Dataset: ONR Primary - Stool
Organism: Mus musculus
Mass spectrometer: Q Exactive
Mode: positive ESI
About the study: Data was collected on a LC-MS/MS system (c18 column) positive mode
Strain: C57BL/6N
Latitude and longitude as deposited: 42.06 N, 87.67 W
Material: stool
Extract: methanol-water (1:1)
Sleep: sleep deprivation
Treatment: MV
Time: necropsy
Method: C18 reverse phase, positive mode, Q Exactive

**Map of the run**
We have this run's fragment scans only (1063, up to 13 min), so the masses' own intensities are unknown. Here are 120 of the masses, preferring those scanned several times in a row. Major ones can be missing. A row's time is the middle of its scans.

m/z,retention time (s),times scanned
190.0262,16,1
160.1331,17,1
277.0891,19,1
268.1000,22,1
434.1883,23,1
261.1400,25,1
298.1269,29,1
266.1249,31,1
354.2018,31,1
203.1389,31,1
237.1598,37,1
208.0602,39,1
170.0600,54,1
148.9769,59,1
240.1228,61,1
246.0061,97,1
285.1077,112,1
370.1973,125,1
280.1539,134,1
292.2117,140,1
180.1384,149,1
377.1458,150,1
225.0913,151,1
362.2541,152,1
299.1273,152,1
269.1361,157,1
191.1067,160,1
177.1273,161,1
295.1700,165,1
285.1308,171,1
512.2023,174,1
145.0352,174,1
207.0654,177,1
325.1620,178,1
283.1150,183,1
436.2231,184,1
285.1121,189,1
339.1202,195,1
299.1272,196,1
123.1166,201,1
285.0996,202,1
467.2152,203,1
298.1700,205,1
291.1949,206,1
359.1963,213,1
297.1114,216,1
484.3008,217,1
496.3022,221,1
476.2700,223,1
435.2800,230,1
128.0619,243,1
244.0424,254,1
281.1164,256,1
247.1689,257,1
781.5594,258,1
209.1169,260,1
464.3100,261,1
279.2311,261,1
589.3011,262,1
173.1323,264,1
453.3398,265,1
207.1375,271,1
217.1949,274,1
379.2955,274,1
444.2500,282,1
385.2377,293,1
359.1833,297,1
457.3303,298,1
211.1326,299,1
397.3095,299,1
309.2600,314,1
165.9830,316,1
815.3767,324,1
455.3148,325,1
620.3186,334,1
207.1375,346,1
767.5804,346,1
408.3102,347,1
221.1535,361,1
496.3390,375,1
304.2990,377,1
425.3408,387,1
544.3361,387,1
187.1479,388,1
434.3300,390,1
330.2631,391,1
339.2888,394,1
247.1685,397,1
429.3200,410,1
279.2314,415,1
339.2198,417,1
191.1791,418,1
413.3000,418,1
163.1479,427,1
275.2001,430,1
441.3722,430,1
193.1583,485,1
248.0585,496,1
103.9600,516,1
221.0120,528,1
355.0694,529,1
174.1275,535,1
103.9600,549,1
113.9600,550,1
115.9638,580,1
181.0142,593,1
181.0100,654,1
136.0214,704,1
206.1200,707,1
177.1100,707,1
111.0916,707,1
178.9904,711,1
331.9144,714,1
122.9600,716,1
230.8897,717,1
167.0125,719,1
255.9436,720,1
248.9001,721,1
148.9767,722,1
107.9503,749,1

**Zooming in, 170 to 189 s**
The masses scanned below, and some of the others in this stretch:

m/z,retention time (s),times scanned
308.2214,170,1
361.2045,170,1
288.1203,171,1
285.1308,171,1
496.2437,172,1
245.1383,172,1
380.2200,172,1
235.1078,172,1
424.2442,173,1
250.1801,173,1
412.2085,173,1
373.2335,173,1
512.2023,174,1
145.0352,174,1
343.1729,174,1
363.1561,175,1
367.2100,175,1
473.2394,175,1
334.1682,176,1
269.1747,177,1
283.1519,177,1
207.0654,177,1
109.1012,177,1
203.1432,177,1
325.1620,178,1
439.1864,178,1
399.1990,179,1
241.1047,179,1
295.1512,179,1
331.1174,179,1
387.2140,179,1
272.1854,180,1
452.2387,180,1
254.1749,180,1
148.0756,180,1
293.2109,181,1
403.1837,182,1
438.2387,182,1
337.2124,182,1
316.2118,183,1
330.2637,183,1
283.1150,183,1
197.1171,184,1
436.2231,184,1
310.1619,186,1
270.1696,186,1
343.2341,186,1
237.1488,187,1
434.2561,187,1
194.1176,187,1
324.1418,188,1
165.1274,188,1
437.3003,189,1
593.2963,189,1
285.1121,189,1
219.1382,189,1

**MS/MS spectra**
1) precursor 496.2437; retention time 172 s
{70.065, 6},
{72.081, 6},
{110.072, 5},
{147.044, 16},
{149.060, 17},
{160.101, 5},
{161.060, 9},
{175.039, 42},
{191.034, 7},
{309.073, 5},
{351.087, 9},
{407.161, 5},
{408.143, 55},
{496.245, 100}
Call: Likely formula C27H33N3O6 ([M+H]+, ion C27H34N3O6+). (p = 0.92).
Peak formulas, by exact mass: 496.245 precursor | 408.143 C23H22NO6+ (C4H12N2 lost) | 407.161 C23H23N2O5+ (C4H11NO lost) | 351.087 C20H15O6+ (C7H19N3 lost) | 191.034 C10H7O4+ | 175.039 C10H7O3+ | 161.060 C10H9O2+ | 149.060 C9H9O2+ | 147.044 C9H7O2+ | 110.072 C5H8N3+ | 72.081 C4H10N+ | 70.065 C4H8N+
Possible structures for C27H33N3O6 [M+H]+ (probability): COc1c2ccc(c1OC)Oc1cc(ccc1O)C=CC(=O)NCCCNCCCCNC(=O)C=C2 0.09 | COc1ccc2cc1Oc1cc(cc(OC)c1O)C=CC(=O)NCCCCNCCCNC(=O)C=C2 0.06 | COc1cc2ccc1Oc1cc(cc(OC)c1O)C=CC(=O)NCCCCNCCCNC(=O)C=C2 (in silico) 0.04 | COc1cc2ccc1Oc1cc(cc(OC)c1O)C=CC(=O)NCCCNCCCCNC(=O)C=C2 (in silico) 0.03 | something else 0.78

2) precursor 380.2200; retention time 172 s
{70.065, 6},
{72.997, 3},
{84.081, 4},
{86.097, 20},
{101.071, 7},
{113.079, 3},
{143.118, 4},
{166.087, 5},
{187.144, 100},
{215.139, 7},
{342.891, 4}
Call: Likely formula C19H29N3O5 ([M+H]+, ion C19H30N3O5+). (p = 0.98). Likely class: Polypeptides.
Peak formulas, by exact mass: 215.139 C10H19N2O3+ (C9H11NO2 lost) | 187.144 C9H19N2O2+ (C10H11NO3 lost) | 166.087 C9H12NO2+ | 101.071 C4H9N2O+ | 86.097 C5H12N+ | 84.081 C5H10N+ | 70.065 C4H8N+
Possible structures for C19H29N3O5 [M+H]+ (probability): Thr-Ile-Phe, CCC(C)C(NC(=O)C(N)C(C)O)C(=O)NC(Cc1ccccc1)C(=O)O 0.44 | Thr-Leu-Phe, CC(C)CC(NC(=O)C(N)C(C)O)C(=O)NC(Cc1ccccc1)C(=O)O 0.07 | something else 0.49

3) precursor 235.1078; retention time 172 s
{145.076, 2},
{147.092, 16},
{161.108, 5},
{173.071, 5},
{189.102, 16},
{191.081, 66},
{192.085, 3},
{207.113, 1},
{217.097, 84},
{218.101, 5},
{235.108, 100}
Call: Ion formula C12H15N2O3+; adduct and structure open. (p = 1.00).
Peak formulas, by exact mass: 235.108 precursor | 217.097 C12H13N2O2+ (H2O lost) | 191.081 C10H11N2O2+ (C2H4O lost) | 189.102 C11H13N2O+ (CH2O2 lost) | 173.071 C10H9N2O+ (C2H6O2 lost) | 161.108 C10H13N2+ (C2H2O3 lost) | 147.092 C9H11N2+ (C3H4O3 lost)

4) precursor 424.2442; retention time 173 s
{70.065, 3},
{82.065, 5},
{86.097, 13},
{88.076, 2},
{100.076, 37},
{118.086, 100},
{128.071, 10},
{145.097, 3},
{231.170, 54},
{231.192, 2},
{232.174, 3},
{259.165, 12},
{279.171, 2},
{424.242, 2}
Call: Likely formula C21H33N3O6 ([M+H]+, ion C21H34N3O6+). (p = 0.98).
Peak formulas, by exact mass: 424.242 precursor | 259.165 C12H23N2O4+ (C9H11NO2 lost) | 231.170 C11H23N2O3+ (C10H11NO3 lost) | 128.071 C6H10NO2+ | 118.086 C5H12NO2+ | 100.076 C5H10NO+ | 86.097 C5H12N+ | 82.065 C5H8N+

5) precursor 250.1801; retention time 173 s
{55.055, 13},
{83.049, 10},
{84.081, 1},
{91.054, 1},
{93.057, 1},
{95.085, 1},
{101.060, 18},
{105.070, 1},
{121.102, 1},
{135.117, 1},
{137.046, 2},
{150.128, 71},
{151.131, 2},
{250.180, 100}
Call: Ion formula C15H24NO2+; adduct and structure open. (p = 1.00).
Peak formulas, by exact mass: 250.180 precursor | 150.128 C10H16N+ (C5H8O2 lost) | 101.060 C5H9O2+ (C10H15N lost) | 83.049 C5H7O+ (C10H17NO lost) | 55.055 C4H7+ (C11H17NO2 lost)

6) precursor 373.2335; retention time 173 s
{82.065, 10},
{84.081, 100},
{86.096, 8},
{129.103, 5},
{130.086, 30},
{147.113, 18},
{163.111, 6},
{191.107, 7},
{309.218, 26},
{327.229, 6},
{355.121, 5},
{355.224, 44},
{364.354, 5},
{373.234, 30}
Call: Likely formula C18H32N2O6 ([M+H]+, ion C18H33N2O6+). (p = 0.74).
Peak formulas, by exact mass: 373.234 precursor | 355.224 C18H31N2O5+ (H2O lost) | 327.229 C17H31N2O4+ (CH2O2 lost) | 309.218 C17H29N2O3+ (CH2O2 + H2O lost) | 191.107 C12H15O2+ | 163.111 C11H15O+ | 147.113 C6H15N2O2+ | 130.086 C6H12NO2+ | 129.103 C6H13N2O+ | 86.096 C5H12N+ | 84.081 C5H10N+ | 82.065 C5H8N+

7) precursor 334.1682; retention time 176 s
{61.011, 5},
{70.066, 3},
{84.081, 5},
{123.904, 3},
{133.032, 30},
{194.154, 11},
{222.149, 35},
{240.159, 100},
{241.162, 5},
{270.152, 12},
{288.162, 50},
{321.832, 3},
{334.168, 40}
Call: Likely formula C15H27NO5S ([M+H]+, ion C15H28NO5S+). (p = 0.95).
Peak formulas, by exact mass: 334.168 precursor | 288.162 C14H26NO3S+ (CH2O2 lost) | 270.152 C14H24NO2S+ (CH2O2 + H2O lost) | 240.159 C13H22NO3+ (C2H6O2S lost) | 222.149 C13H20NO2+ | 194.154 C12H20NO+ (C3H8O4S lost) | 133.032 C5H9O2S+ | 84.081 C5H10N+ | 61.011 C2H5S+
Possible structures for C15H27NO5S [M+H]+ (probability): CSCCC(NC(=O)CCCCCCCCC(=O)O)C(=O)O (in silico) 0.20 | something else 0.80

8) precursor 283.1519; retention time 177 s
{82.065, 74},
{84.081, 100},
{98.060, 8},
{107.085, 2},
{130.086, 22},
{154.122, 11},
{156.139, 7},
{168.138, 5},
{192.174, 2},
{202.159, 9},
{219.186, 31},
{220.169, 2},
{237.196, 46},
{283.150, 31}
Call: Low-mass fragments fit 154.122 C9H16NO+, 130.086 C6H12NO2+, 98.060 C5H8NO+, 84.081 C5H10N+, 82.065 C5H8N+.

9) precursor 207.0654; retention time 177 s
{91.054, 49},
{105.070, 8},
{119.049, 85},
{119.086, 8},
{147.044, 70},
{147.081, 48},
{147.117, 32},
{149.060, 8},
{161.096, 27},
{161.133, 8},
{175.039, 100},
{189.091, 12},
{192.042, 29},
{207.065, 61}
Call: [M+H-H2O]+ of C11H12O5, probably Sinapic acid, COc1cc(C=CC(=O)O)cc(OC)c1O. (p = 0.85).
Peak formulas, by exact mass: 207.065 precursor | 192.042 C10H8O4+• | 175.039 C10H7O3+ (CH4O lost) | 149.060 C9H9O2+ (C2H2O2 lost) | 147.044 C9H7O2+ coumaroyl acylium | 119.086 C9H11+ (C2O4 lost) | 119.049 C8H7O+ (C3H4O3 lost) | 105.070 C8H9+ (C3H2O4 lost) | 91.054 C7H7+ benzyl/tropylium
Possible structures for C11H12O5 [M+H-H2O]+ (probability): Sinapic acid, COc1cc(C=CC(=O)O)cc(OC)c1O 0.85 | something else 0.15

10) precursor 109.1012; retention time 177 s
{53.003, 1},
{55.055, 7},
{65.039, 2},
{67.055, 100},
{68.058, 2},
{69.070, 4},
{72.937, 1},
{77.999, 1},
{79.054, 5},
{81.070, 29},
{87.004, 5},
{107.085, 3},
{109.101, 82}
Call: Ion formula C8H13+; adduct and structure open. Possibly formed in the source. (p = 1.00).
Peak formulas, by exact mass: 109.101 precursor | 81.070 C6H9+ (C2H4 lost) | 79.054 C6H7+ (C2H6 lost) | 67.055 C5H7+ (C3H6 lost) | 55.055 C4H7+ (C4H6 lost)

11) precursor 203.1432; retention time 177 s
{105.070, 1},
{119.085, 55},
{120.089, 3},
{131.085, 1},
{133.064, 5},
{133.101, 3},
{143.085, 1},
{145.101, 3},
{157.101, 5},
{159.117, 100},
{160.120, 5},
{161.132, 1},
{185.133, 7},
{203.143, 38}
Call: Ion formula C14H19O+; adduct and structure open. (p = 0.99).
Peak formulas, by exact mass: 203.143 precursor | 185.133 C14H17+ (H2O lost) | 159.117 C12H15+ (C2H4O lost) | 157.101 C12H13+ (C2H6O lost) | 133.064 C9H9O+ (C5H10 lost) | 119.085 C9H11+ (C5H8O lost)

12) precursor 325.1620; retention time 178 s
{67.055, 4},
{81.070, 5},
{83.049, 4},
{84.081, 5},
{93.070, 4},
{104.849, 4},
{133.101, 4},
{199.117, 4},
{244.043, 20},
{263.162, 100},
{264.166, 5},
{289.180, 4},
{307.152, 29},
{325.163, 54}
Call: Likely formula C15H26O6 ([M+Na]+, ion C15H26NaO6+). (p = 0.94).
Peak formulas, by exact mass: 325.163 precursor | 307.152 C15H24NaO5+ (H2O lost) | 263.162 C14H24NaO3+ (CH2O3 lost) | 83.049 C5H7O+ | 81.070 C6H9+ | 67.055 C5H7+

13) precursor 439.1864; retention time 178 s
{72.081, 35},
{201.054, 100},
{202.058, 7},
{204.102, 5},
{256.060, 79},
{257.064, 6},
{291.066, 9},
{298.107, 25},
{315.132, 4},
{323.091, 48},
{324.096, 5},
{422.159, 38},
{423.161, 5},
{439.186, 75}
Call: Likely formula C24H26N2O6 ([M+H]+, ion C24H27N2O6+). (p = 0.87).
Peak formulas, by exact mass: 439.186 precursor | 422.159 C24H24NO6+ (NH3 lost) | 323.091 C19H15O5+ (C5H12N2O lost) | 298.107 C17H16NO4+ (C7H11NO2 lost) | 291.066 C18H11O4+ (C6H16N2O2 lost) | 256.060 C14H10NO4+ (C10H17NO2 lost) | 204.102 C12H14NO2+ | 201.054 C12H9O3+ | 72.081 C4H10N+

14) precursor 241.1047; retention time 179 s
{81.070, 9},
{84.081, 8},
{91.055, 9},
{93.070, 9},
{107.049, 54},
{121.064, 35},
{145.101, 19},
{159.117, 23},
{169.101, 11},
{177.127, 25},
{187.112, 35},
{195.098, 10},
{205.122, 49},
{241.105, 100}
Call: Precursor loses CH2O2 to 195.098. Low-mass fragments fit 169.101 C13H13+, 91.055 C7H7+, 84.081 C5H10N+, 81.070 C6H9+.

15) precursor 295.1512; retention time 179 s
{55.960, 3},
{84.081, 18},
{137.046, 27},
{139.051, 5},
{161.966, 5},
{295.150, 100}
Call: Low-mass fragments fit 137.046 C5H5N4O+, 84.081 C5H10N+. Ranked ion formulas (unconfirmed): C12H19N6O3+ 0.18.

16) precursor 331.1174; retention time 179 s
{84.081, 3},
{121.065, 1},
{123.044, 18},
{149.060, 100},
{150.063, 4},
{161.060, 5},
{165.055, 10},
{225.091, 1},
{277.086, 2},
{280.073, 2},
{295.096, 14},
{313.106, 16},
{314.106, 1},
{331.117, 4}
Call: Likely formula C18H18O6 ([M+H]+, ion C18H19O6+). (p = 0.99).
Peak formulas, by exact mass: 331.117 precursor | 313.106 C18H17O5+ (H2O lost) | 295.096 C18H15O4+ (2 H2O lost) | 165.055 C9H9O3+ (C9H10O3 lost) | 161.060 C10H9O2+ (C8H10O4 lost) | 149.060 C9H9O2+ (C9H10O4 lost) | 123.044 C7H7O2+
Possible structures for C18H18O6 [M+H]+ (probability): 3,4-bis[(3,4-dihydroxyphenyl)methyl]oxolan-2-one, O=C1OCC(Cc2ccc(O)c(O)c2)C1Cc1ccc(O)c(O)c1 0.13 | O=C1OCC(Cc2cc(O)cc(O)c2)C1Cc1cc(O)cc(O)c1 (in silico) 0.06 | something else 0.81

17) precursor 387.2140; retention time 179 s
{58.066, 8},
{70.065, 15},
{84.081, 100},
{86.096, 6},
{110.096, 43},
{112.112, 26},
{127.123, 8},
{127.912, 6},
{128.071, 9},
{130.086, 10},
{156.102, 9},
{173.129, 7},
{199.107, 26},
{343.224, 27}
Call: Precursor loses CO2 to 343.224. Low-mass fragments fit 173.129 C8H17N2O2+, 156.102 C8H14NO2+, 130.086 C6H12NO2+, 128.071 C6H10NO2+, 127.123 C7H15N2+, 112.112 C7H14N+, 110.096 C7H12N+, 86.096 C5H12N+, 84.081 C5H10N+, 70.065 C4H8N+, 58.066 C3H8N+. Ranked ion formulas (unconfirmed): C19H27N6O3+ 0.17.

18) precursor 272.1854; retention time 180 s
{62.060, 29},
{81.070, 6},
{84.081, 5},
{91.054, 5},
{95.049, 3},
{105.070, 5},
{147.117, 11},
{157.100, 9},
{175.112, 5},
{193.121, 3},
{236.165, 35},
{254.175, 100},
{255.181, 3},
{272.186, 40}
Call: Likely formula C14H25NO4 ([M+H]+, ion C14H26NO4+). (p = 0.73).
Peak formulas, by exact mass: 272.186 precursor | 254.175 C14H24NO3+ (H2O lost) | 236.165 C14H22NO2+ (2 H2O lost) | 175.112 C12H15O+ | 157.100 C12H13+ | 147.117 C11H15+ | 105.070 C8H9+ | 91.054 C7H7+ | 84.081 C5H10N+ (C9H16O4 lost) | 81.070 C6H9+ (C8H17NO4 lost) | 62.060 C2H8NO+

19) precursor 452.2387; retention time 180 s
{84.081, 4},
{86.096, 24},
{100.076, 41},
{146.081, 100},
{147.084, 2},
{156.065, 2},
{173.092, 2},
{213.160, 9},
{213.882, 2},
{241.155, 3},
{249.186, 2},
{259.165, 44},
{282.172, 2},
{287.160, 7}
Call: Likely formula C22H33N3O7 ([M+H]+, ion C22H34N3O7+). (p = 0.90). Likely class: Carboxylic acids and derivatives.
Peak formulas, by exact mass: 287.160 C13H23N2O5+ (C9H11NO2 lost) | 259.165 C12H23N2O4+ (C10H11NO3 lost) | 213.160 C11H21N2O2+ | 146.081 C6H12NO3+ | 100.076 C5H10NO+ | 86.096 C5H12N+

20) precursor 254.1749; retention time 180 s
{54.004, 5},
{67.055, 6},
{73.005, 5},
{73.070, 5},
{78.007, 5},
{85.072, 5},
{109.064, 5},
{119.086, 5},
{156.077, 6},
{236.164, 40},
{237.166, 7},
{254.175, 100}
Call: Elutes with scan 18, and together they fit one molecule, C14H25NO4, as [M+H]+ there and [M+H-H2O]+ here. The ion is then C14H24NO3+.
Peak formulas, by exact mass: 254.175 precursor | 236.164 C14H22NO2+ (H2O lost) | 119.086 C9H11+ (C5H13NO3 lost) | 109.064 C7H9O+ (C7H15NO2 lost) | 67.055 C5H7+ (C9H17NO3 lost)
Possible structures for C14H23NO3 [M+H]+ (probability): CC(C)(C)C1=CC(=N)C(O)(OO)C(C(C)(C)C)=C1 0.14 | COC1=CCC(C2CNCC2(C)C(C)O)C=C1O 0.03 | something else 0.83

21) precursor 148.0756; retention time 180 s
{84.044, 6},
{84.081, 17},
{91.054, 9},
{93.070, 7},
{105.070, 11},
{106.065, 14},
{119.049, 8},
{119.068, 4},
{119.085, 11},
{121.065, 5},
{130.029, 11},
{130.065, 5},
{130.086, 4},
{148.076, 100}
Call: Ion formula C9H10NO+; adduct and structure open. (p = 1.00).
Peak formulas, by exact mass: 148.076 precursor | 130.065 C9H8N+ (H2O lost) | 121.065 C8H9O+ (HCN lost) | 119.049 C8H7O+ (CH3N lost) | 106.065 C7H8N+ (C2H2O lost) | 105.070 C8H9+ (HNCO lost) | 93.070 C7H9+ (C2HNO lost) | 91.054 C7H7+ (C2H3NO lost) | 84.044 C4H6NO+ (C5H4 lost)
Possible structures for C9H9NO [M+H]+ (probability): Indole-3-carbinol, OCc1c[nH]c2ccccc12 0.07 | O=C1CCc2ccccc2N1 0.07 | something else 0.86

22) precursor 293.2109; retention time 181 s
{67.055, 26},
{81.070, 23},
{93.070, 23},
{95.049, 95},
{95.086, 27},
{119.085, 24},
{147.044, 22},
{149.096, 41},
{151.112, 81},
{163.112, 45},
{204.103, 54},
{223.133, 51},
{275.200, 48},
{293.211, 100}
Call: Ion formula C18H29O3+; adduct and structure open. (p = 1.00).
Peak formulas, by exact mass: 293.211 precursor | 275.200 C18H27O2+ (H2O lost) | 223.133 C13H19O3+ (C5H10 lost) | 163.112 C11H15O+ (C7H14O2 lost) | 151.112 C10H15O+ (C8H14O2 lost) | 149.096 C10H13O+ (C8H16O2 lost) | 147.044 C9H7O2+ | 119.085 C9H11+ (C9H18O3 lost) | 95.086 C7H11+ (C11H18O3 lost) | 95.049 C6H7O+ (C12H22O2 lost) | 93.070 C7H9+ | 81.070 C6H9+ | 67.055 C5H7+

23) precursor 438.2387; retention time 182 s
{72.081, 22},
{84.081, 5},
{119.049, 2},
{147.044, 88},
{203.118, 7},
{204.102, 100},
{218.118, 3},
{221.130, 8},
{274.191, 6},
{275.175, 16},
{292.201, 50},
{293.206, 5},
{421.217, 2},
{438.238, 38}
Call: C25H31N3O4, [M+H]+: Dicoumaroyl Spermidine or an isomer (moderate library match). C(=O)(C=Cc1ccc(O)cc1)NCCCNCCCCNC(=O)C=Cc1ccc(O)cc1.
Peak formulas, by exact mass: 438.238 precursor | 292.201 C16H26N3O2+ (C9H6O2 lost) | 275.175 C16H23N2O2+ (C9H9NO2 lost) | 274.191 C16H24N3O+ (C9H8O3 lost) | 204.102 C12H14NO2+ | 203.118 C12H15N2O+ | 147.044 C9H7O2+ | 119.049 C8H7O+ | 72.081 C4H10N+

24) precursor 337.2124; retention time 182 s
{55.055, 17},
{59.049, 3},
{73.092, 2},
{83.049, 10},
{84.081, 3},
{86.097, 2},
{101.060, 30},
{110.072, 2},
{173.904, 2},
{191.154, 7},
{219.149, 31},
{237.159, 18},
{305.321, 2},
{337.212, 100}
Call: Tentative composition C18H29N2O4+. This scan alone may not settle the call. (p = 0.72).
Peak formulas, by exact mass: 337.212 precursor | 237.159 C13H21N2O2+ (C5H8O2 lost) | 219.149 C13H19N2O+ (C5H10O3 lost) | 191.154 C12H19N2+ (C6H10O4 lost) | 101.060 C5H9O2+ | 86.097 C5H12N+ | 84.081 C5H10N+ | 83.049 C5H7O+ | 59.049 C3H7O+ | 55.055 C4H7+

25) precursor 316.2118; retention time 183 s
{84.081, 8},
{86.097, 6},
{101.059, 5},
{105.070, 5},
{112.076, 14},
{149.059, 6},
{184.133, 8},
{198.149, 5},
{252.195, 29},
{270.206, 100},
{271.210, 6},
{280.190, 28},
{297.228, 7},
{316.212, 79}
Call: Likely formula C16H29NO5 ([M+H]+, ion C16H30NO5+). (p = 0.96). Likely class: Fatty Acyls.
Peak formulas, by exact mass: 316.212 precursor | 280.190 C16H26NO3+ (2 H2O lost) | 270.206 C15H28NO3+ (CH2O2 lost) | 252.195 C15H26NO2+ (CH2O2 + H2O lost) | 198.149 C11H20NO2+ (C5H10O3 lost) | 184.133 C10H18NO2+ (C6H12O3 lost) | 149.059 C9H9O2+ | 112.076 C6H10NO+ | 105.070 C8H9+ | 101.059 C5H9O2+ | 86.097 C5H12N+ | 84.081 C5H10N+

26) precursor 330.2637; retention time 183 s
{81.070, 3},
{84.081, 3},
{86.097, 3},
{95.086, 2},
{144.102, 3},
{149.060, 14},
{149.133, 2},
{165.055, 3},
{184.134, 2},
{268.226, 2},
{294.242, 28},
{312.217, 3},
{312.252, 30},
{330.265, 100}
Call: Likely formula C18H35NO4 ([M+H]+, ion C18H36NO4+). (p = 0.80).
Peak formulas, by exact mass: 330.265 precursor | 312.252 C18H34NO3+ (H2O lost) | 294.242 C18H32NO2+ (2 H2O lost) | 268.226 C16H30NO2+ (C2H6O2 lost) | 184.134 C10H18NO2+ (C8H18O2 lost) | 149.060 C9H9O2+ | 144.102 C7H14NO2+ (C11H22O2 lost) | 95.086 C7H11+ | 86.097 C5H12N+ | 84.081 C5H10N+ | 81.070 C6H9+
Possible structures for C18H35NO4 [M+H]+ (probability): CC1NC(CCCCCCCCCC(O)CC(=O)O)CCC1O 0.06 | CC(O)C1CCC(CCCCCCCCCC(O)CC(=O)O)N1 0.04 | something else 0.90

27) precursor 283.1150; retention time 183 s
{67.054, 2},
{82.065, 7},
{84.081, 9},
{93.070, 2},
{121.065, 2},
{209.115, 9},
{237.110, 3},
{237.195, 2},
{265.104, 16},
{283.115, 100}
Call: Precursor loses H2O to 265.104, CH2O2 to 237.110, C2H2O3 to 209.115. Low-mass fragments fit 121.065 C8H9O+, 93.070 C7H9+, 84.081 C5H10N+, 82.065 C5H8N+, 67.054 C5H7+.

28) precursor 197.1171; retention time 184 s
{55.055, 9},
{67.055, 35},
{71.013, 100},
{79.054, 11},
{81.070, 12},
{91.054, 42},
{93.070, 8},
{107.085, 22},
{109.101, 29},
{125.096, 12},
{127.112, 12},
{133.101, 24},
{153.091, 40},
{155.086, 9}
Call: Ion formula C11H17O3+; adduct and structure open. (p = 0.99).
Peak formulas, by exact mass: 153.091 C9H13O2+ (C2H4O lost) | 133.101 C10H13+ (CH2O2 + H2O lost) | 127.112 C8H15O+ (C3H2O2 lost) | 125.096 C8H13O+ (C3H4O2 lost) | 109.101 C8H13+ (C3H4O3 lost) | 107.085 C8H11+ (C3H6O3 lost) | 93.070 C7H9+ (C4H8O3 lost) | 91.054 C7H7+ (C4H10O3 lost) | 81.070 C6H9+ (C5H8O3 lost) | 79.054 C6H7+ (C5H10O3 lost) | 71.013 C3H3O2+ (C8H14O lost) | 67.055 C5H7+ (C6H10O3 lost) | 55.055 C4H7+ (C7H10O3 lost)

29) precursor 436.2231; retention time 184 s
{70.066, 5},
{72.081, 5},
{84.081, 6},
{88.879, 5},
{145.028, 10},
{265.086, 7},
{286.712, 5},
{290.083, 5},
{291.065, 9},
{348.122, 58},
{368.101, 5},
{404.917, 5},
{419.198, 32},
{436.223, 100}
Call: Likely formula C25H29N3O4 ([M+H]+, ion C25H30N3O4+). (p = 0.96).
Peak formulas, by exact mass: 436.223 precursor | 419.198 C25H27N2O4+ (NH3 lost) | 348.122 C21H18NO4+ (C4H12N2 lost) | 291.065 C18H11O4+ (C7H19N3 lost) | 265.086 C17H13O3+ (C8H17N3O lost) | 145.028 C9H5O2+ | 84.081 C5H10N+ | 72.081 C4H10N+ | 70.066 C4H8N+
Possible structures for C25H29N3O4 [M+H]+ (probability): Cadabicine, O=C1C=Cc2ccc(O)c(c2)Oc2ccc(cc2)C=CC(=O)NCCCNCCCCN1 0.22 | O=C1C=Cc2ccc(cc2)Oc2cc(ccc2O)C=CC(=O)NCCCNCCCCN1 (in silico) 0.06 | something else 0.72

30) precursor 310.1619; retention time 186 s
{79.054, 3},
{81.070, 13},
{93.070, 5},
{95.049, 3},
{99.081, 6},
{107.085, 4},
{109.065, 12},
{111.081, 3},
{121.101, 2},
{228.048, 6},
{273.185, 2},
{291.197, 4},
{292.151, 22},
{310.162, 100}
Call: Likely formula C14H25NO5 ([M+Na]+, ion C14H25NNaO5+). This ion alone may not settle the call. (p = 0.89).
Peak formulas, by exact mass: 310.162 precursor | 292.151 C14H23NNaO4+ (H2O lost) | 121.101 C9H13+ (C5H12NNaO5 lost) | 111.081 C7H11O+ (C7H14NNaO4 lost) | 109.065 C7H9O+ | 107.085 C8H11+ | 99.081 C6H11O+ | 95.049 C6H7O+ | 93.070 C7H9+ | 81.070 C6H9+ | 79.054 C6H7+

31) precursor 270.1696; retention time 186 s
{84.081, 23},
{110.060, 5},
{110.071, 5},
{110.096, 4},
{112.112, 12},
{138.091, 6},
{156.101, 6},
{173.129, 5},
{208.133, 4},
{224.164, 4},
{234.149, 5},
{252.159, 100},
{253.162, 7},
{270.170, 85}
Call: Ion formula C14H24NO4+; adduct and structure open. (p = 1.00).
Peak formulas, by exact mass: 270.170 precursor | 252.159 C14H22NO3+ (H2O lost) | 234.149 C14H20NO2+ (2 H2O lost) | 224.164 C13H22NO2+ (CH2O2 lost) | 208.133 C12H18NO2+ (C2H6O2 lost) | 156.101 C8H14NO2+ (C6H10O2 lost) | 138.091 C8H12NO+ (C6H12O3 lost) | 112.112 C7H14N+ (C7H10O4 lost) | 110.096 C7H12N+ (C7H12O4 lost) | 110.060 C6H8NO+ (C8H16O3 lost) | 84.081 C5H10N+ (C9H14O4 lost)
Possible structures for C14H23NO4 [M+H]+ (probability): O=C(O)CCCCCCCC(=O)C=CC=NCCO 0.14 | CCCCCCCC(O)=C1C(=O)C(CCO)N=C1O (in silico) 0.03 | something else 0.83

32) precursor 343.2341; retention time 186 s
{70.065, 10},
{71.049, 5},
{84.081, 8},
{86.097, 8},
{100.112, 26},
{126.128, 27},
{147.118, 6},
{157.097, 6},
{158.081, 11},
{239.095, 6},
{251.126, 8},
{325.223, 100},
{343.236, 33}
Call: Precursor loses H2O to 325.223. Ranked ion formulas (unconfirmed): C16H31N4O4+ 0.78. Top candidate: [M+H]+ of C16H30N4O4. Assuming C16H31N4O4+: peaks explained: 325.223 C16H29N4O3+, 158.081 C7H12NO3+, 157.097 C7H13N2O2+, 147.118 C11H15+, 126.128 C8H16N+, 100.112 C6H14N+, 86.097 C5H12N+, 84.081 C5H10N+, 71.049 C4H7O+, 70.065 C4H8N+.

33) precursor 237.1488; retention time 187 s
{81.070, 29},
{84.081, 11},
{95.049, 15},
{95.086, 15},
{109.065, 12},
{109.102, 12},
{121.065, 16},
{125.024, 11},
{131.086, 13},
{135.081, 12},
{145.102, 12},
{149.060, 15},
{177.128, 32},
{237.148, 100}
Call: Precursor loses C2H4O2 to 177.128. Low-mass fragments fit 145.102 C11H13+, 135.081 C9H11O+, 131.086 C10H11+, 125.024 C6H5O3+, 121.065 C8H9O+, 109.102 C8H13+, 109.065 C7H9O+, 95.086 C7H11+, 95.049 C6H7O+, 84.081 C5H10N+, 81.070 C6H9+.

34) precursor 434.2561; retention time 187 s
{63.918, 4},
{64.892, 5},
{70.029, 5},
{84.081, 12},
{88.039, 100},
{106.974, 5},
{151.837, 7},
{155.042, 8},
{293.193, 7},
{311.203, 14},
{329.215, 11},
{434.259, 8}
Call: Ranked ion formulas (unconfirmed): C21H40NO6S+ 0.77. Top candidate: [M+H]+ of C21H39NO6S. Assuming C21H40NO6S+: peaks explained: 329.215 C18H33O3S+, 311.203 C18H31O2S+, 293.193 C18H29OS+, 88.039 C3H6NO2+, 84.081 C5H10N+, 70.029 C3H4NO+.

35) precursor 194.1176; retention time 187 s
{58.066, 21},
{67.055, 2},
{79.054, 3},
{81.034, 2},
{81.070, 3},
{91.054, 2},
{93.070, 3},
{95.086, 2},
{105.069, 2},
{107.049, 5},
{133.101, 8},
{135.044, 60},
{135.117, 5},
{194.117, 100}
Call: Ion formula C11H16NO2+; adduct and structure open. (p = 1.00).
Peak formulas, by exact mass: 194.117 precursor | 135.117 C10H15+ (CHNO2 lost) | 135.044 C8H7O2+ (C3H9N lost) | 133.101 C10H13+ (CH3NO2 lost) | 107.049 C7H7O+ (C4H9NO lost) | 93.070 C7H9+ (C4H7NO2 lost) | 81.070 C6H9+ (C5H7NO2 lost) | 79.054 C6H7+ (C5H9NO2 lost) | 58.066 C3H8N+ (C8H8O2 lost)

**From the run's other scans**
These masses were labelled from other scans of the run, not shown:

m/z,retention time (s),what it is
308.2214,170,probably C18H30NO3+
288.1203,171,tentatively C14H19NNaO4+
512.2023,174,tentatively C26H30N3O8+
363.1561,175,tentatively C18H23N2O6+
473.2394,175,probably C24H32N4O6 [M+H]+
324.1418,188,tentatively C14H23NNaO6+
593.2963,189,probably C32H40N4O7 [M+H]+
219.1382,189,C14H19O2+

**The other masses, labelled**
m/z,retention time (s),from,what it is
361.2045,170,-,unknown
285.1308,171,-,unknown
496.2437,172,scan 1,probably C27H33N3O6 [M+H]+
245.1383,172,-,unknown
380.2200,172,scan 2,probably C19H29N3O5 [M+H]+
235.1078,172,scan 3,C12H15N2O3+
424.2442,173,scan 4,probably C21H33N3O6 [M+H]+
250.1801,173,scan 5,C15H24NO2+
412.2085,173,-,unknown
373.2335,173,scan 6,probably C18H32N2O6 [M+H]+
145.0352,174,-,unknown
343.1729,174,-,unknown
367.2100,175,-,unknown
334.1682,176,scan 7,probably C15H27NO5S [M+H]+
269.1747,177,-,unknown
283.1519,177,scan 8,unknown
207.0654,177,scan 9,"likely Sinapic acid, C11H12O5 [M+H-H2O]+"
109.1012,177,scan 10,C8H13+
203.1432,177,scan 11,C14H19O+
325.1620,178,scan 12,probably C15H26O6 [M+Na]+
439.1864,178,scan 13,probably C24H26N2O6 [M+H]+
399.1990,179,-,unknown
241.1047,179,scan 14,unknown
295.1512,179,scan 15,unknown
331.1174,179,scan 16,probably C18H18O6 [M+H]+
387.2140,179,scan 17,unknown
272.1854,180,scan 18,probably C14H25NO4 [M+H]+
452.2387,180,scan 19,probably C22H33N3O7 [M+H]+
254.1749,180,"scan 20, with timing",probably [M+H-H2O]+ of the molecule that gives 272.1854 (C14H25NO4)
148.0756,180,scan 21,C9H10NO+
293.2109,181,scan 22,C18H29O3+
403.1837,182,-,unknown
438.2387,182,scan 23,"tentatively Dicoumaroyl Spermidine or an isomer, C25H31N3O4 [M+H]+"
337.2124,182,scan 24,tentatively C18H29N2O4+
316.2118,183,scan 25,probably C16H29NO5 [M+H]+
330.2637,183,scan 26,probably C18H35NO4 [M+H]+
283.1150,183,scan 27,unknown
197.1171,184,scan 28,C11H17O3+
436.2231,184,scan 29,probably C25H29N3O4 [M+H]+
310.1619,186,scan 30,probably C14H25NO5 [M+Na]+
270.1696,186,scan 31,C14H24NO4+
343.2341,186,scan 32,unknown
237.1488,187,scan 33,unknown
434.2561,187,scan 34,unknown
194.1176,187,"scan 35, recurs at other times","C11H16NO2+ (perhaps background, or a peak's tail)"
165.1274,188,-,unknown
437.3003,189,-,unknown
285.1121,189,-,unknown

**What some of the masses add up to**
- At 180 s, 2 masses probably come from one molecule, C14H25NO4: 272.1854 [M+H]+ and 254.1749 [M+H-H2O]+.